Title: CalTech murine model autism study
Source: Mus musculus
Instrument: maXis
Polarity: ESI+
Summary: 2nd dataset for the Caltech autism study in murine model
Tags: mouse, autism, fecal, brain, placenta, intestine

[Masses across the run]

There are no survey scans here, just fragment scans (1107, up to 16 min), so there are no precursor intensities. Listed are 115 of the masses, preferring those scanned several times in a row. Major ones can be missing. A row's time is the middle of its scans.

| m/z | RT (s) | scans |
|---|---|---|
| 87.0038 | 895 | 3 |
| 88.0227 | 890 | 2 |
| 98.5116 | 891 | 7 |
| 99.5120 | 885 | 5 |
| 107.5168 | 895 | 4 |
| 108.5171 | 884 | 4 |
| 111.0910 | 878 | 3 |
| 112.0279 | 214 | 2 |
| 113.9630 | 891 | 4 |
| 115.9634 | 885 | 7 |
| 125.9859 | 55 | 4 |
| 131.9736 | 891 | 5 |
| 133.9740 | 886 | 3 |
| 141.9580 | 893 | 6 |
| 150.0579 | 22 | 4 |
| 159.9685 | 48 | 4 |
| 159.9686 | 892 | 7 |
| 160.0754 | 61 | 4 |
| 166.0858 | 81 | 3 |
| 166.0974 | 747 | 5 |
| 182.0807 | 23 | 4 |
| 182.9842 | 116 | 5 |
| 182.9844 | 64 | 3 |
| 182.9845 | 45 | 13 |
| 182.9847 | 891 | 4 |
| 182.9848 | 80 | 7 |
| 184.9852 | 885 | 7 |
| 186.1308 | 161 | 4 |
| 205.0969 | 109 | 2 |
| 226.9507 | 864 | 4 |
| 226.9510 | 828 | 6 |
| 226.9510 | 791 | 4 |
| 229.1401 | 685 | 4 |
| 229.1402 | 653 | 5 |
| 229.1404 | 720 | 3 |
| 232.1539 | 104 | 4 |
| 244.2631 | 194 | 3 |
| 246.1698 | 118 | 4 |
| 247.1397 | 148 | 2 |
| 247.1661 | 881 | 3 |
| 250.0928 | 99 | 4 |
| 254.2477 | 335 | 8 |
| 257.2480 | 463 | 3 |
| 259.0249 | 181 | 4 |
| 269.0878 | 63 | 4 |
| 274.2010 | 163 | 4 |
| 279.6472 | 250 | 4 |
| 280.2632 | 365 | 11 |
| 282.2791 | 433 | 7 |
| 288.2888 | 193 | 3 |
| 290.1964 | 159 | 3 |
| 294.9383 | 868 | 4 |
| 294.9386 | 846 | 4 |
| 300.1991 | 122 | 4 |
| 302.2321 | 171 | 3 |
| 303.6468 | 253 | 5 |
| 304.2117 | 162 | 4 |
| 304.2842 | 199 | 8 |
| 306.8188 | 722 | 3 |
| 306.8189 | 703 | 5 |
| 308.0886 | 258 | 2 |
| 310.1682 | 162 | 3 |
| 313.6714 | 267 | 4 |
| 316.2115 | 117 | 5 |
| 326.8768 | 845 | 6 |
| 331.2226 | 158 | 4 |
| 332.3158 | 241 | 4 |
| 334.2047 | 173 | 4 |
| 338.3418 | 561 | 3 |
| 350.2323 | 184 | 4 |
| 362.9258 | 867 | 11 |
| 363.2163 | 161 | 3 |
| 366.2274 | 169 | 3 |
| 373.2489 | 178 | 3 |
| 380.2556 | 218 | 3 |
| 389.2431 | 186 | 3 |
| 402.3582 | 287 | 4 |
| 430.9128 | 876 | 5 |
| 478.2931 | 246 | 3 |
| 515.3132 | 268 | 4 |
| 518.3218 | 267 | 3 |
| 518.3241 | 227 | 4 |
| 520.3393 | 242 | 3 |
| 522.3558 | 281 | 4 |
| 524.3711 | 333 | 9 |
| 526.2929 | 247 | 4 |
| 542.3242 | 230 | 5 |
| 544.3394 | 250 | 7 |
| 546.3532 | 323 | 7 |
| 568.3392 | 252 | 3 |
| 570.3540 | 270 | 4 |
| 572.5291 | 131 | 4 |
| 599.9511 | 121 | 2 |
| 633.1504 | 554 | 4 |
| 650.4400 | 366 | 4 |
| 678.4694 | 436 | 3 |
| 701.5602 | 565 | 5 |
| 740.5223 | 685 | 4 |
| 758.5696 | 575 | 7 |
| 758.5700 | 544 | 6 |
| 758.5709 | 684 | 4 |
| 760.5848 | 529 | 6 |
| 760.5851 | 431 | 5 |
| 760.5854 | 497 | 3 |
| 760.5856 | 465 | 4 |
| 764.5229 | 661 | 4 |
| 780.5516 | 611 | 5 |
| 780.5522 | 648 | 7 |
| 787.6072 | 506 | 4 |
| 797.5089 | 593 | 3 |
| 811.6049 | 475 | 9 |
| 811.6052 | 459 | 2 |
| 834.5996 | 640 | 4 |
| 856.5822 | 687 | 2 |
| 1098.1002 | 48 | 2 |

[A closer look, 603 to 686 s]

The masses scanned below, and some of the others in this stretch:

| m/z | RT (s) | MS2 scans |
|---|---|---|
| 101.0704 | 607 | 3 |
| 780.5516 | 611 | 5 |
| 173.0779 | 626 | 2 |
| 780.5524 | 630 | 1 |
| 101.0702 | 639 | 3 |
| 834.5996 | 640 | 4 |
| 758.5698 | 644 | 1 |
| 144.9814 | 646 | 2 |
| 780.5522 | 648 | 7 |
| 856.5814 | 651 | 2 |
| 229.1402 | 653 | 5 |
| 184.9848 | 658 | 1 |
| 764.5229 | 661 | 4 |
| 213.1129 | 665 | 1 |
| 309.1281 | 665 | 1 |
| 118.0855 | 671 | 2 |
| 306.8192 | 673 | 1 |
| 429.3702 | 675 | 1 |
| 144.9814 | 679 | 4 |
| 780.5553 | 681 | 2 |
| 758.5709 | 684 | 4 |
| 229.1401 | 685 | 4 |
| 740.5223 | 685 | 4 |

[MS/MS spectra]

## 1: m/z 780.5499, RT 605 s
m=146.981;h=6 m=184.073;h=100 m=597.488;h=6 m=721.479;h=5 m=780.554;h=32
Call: Tentative composition C42H80NNaO8P+. Class: Glycerophospholipids.
Peak formulas, by exact mass: 780.554 = C42H80NNaO8P+ (precursor); 721.479 = C39H71NaO8P+; 146.981 = C2H5NaO4P+

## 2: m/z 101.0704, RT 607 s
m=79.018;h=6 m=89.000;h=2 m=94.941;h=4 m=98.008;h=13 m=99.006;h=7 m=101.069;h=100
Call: Tentative composition C4H9N2O+. A better scan would help confirm this.

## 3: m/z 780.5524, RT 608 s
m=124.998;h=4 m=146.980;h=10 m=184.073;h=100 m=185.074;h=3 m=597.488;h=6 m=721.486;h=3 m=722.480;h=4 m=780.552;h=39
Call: Tentative composition C42H80NNaO8P+. Class: Glycerophospholipids.
Peak formulas, by exact mass: 780.552 = C42H80NNaO8P+ (precursor); 146.980 = C2H5NaO4P+

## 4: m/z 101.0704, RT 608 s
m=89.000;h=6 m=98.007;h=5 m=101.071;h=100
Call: Tentative composition C4H9N2O+. A better scan would help confirm this.

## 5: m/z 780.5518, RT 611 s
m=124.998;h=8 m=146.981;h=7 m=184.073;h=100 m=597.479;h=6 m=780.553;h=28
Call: Tentative composition C42H80NNaO8P+. Class: Glycerophospholipids.
Peak formulas, by exact mass: 780.553 = C42H80NNaO8P+ (precursor); 146.981 = C2H5NaO4P+

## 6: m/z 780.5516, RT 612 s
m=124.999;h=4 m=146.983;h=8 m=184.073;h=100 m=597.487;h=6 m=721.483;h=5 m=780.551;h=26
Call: Tentative composition C42H80NNaO8P+. Class: Glycerophospholipids.
Peak formulas, by exact mass: 146.983 = C4H4O4P+

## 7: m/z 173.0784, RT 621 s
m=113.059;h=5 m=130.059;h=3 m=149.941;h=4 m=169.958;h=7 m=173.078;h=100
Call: Tentative composition C6H14NaO4+.

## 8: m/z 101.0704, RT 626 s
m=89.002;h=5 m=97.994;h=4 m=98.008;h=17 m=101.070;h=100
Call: Tentative composition C4H9N2O+. A better scan would help confirm this.

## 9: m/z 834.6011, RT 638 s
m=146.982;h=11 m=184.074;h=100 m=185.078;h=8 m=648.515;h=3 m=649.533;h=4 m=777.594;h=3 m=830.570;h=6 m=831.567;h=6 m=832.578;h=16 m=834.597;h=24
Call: Probably PC 40:6, C48H84NO8P, as [M+H]+.

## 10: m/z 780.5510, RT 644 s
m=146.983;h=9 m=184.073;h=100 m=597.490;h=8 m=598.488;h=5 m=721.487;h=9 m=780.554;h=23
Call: Tentative composition C42H80NNaO8P+. Class: Glycerophospholipids.
Peak formulas, by exact mass: 780.554 = C42H80NNaO8P+ (precursor); 598.488 = C33H70NNaO4P+; 597.490 = C39H65O4+; 146.983 = C4H4O4P+

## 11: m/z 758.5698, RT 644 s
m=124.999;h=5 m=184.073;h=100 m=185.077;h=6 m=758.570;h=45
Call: A weak lead: PC 34:2, C42H80NO8P, [M+H]+.
Peak formulas, by exact mass: 758.570 = C42H81NO8P+ (precursor); 184.073 = C5H15NO4P+; 124.999 = C2H6O4P+

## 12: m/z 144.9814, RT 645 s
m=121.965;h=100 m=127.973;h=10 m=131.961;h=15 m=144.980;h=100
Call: C2H7ClO3P+; most likely C2H6ClO3P as [M+H]+. No structure assigned. Much of the strong signal is not assigned to this ion.

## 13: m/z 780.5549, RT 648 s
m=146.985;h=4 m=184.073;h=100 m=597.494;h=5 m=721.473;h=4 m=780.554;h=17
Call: Comes out with scan 11, and together they fit one molecule, C42H80NO8P, as [M+H]+ there and [M+Na]+ here. So this ion is probably C42H80NNaO8P+.
Peak formulas, by exact mass: 780.554 = C42H80NNaO8P+ (precursor); 721.473 = C39H71NaO8P+; 597.494 = C34H71NaO4P+; 146.985 = C4H4O4P+

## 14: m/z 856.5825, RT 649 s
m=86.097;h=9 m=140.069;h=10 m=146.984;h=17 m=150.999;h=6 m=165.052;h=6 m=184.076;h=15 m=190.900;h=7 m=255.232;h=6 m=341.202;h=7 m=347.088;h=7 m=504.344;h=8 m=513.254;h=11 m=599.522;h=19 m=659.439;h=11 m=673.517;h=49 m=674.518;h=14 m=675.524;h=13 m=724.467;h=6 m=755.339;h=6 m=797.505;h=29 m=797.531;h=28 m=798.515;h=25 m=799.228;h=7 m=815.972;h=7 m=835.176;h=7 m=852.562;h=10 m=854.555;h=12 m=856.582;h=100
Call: C48H84NNaO8P+; most likely C48H84NO8P as [M+Na]+. No structure assigned. Class: Glycerophospholipids.
Peak formulas, by exact mass: 856.582 = C48H84NNaO8P+ (precursor); 797.505 = C45H75NaO8P+; 724.467 = C41H68NNaO6P+; 513.254 = C24H43NaO8P+; 255.232 = C16H31O2+; 184.076 = C12H10NO+; 165.052 = C7H10NaO3+; 146.984 = C4H4O4P+; 86.097 = C5H12N+

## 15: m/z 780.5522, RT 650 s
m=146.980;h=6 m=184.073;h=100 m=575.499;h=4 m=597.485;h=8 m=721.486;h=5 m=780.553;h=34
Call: Appears at about the same time as scan 11, and together they fit one molecule, C42H80NO8P, as [M+H]+ there and [M+Na]+ here. The ion is then C42H80NNaO8P+.
Peak formulas, by exact mass: 780.553 = C42H80NNaO8P+ (precursor); 146.980 = C2H5NaO4P+

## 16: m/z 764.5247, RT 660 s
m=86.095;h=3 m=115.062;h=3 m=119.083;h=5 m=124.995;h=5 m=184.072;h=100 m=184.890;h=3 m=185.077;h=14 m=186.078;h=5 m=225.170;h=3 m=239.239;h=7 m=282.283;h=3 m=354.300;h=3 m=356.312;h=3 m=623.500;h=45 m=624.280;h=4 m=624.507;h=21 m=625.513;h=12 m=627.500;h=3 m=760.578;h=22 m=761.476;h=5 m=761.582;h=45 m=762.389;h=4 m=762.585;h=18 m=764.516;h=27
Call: Composition C43H75NO8P+; not identified further.

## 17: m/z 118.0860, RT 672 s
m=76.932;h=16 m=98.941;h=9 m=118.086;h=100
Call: Tentative composition C5H12NO2+. A better scan would help confirm this.

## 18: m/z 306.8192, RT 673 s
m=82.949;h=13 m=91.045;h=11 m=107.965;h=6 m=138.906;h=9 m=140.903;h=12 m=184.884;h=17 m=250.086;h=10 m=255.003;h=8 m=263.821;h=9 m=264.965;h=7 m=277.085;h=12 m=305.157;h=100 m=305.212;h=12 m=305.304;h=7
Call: Likely inorganic or metal-containing ion. A better scan would help confirm this.

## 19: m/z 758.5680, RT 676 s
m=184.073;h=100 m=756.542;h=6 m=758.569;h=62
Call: Fragments are those of a phosphatidylcholine. Mass fits PC 34:2, C42H80NO8P, as [M+H]+. Only the total of carbons and double bonds is known.
Peak formulas, by exact mass: 758.569 = C42H81NO8P+ (precursor); 184.073 = C5H15NO4P+

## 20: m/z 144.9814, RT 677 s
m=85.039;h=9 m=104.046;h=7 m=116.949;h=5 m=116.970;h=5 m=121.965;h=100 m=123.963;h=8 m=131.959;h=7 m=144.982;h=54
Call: Tentative composition C2H7ClO3P+. A better scan would help confirm this. Much of the strong signal is not assigned to this ion.

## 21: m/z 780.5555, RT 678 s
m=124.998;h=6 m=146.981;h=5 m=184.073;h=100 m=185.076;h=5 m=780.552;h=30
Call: Comes out with scan 19, and the two masses fit one molecule, C42H80NO8P, as [M+H]+ there and [M+Na]+ here. The ion is then C42H80NNaO8P+.
Peak formulas, by exact mass: 780.552 = C42H80NNaO8P+ (precursor); 146.981 = C2H5NaO4P+

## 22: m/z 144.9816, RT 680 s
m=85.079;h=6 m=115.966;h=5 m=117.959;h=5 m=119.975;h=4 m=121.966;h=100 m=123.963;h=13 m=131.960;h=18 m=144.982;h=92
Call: Likely inorganic or metal-containing ion.

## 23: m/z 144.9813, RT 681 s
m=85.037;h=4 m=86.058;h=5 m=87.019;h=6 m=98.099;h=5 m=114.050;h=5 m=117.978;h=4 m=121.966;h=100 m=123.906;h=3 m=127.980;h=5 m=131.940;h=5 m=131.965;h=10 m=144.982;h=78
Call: Tentative composition C2H7ClO3P+. A better scan would help confirm this. Much of the strong signal is not assigned to this ion.

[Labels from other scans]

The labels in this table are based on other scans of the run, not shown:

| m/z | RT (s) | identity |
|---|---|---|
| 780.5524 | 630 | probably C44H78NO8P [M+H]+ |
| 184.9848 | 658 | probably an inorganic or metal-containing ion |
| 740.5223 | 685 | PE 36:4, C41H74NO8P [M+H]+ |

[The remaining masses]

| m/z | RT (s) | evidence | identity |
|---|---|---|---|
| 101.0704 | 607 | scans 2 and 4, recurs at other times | tentatively C4H9N2O+ (perhaps background, or a peak's tail) |
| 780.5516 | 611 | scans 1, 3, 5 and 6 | tentatively C42H80NNaO8P+ |
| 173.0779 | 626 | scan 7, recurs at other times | tentatively C6H14NaO4+ (perhaps background, or a peak's tail) |
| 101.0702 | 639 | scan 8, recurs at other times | tentatively C4H9N2O+ (perhaps background, or a peak's tail) |
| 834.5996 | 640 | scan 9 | likely PC 40:6, C48H84NO8P [M+H]+ |
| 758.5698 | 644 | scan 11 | tentatively PC 34:2, C42H80NO8P [M+H]+ |
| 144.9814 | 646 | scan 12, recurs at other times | probably C2H6ClO3P [M+H]+ (the spectrum may be mixed) (perhaps background, or a peak's tail) |
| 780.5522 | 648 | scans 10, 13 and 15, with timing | probably [M+Na]+ of the molecule that gives 758.5698 (tentatively PC 34:2) |
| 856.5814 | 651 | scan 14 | probably C48H84NO8P [M+Na]+ |
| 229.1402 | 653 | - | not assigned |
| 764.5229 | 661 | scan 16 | probably C43H75NO8P+ |
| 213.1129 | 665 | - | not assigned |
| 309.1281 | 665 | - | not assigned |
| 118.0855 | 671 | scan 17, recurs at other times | tentatively C5H12NO2+ (perhaps background, or a peak's tail) |
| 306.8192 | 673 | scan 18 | probably an inorganic or metal-containing ion |
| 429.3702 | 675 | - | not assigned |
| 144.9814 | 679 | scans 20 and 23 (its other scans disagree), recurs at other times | tentatively C2H7ClO3P+ (the spectrum may be mixed) (perhaps background, or a peak's tail) |
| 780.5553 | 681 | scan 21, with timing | probably [M+Na]+ of the molecule that gives 758.5709 (PC 34:2) |
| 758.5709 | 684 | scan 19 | PC 34:2, C42H80NO8P [M+H]+ |
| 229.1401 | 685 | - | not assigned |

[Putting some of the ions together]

- At 644 s, 2 masses probably come from one molecule, tentatively PC 34:2 (C42H80NO8P): 758.5698 [M+H]+ and 780.5522 [M+Na]+.
- At 684 s, 2 masses probably come from one molecule, PC 34:2 (C42H80NO8P): 758.5709 [M+H]+ and 780.5553 [M+Na]+.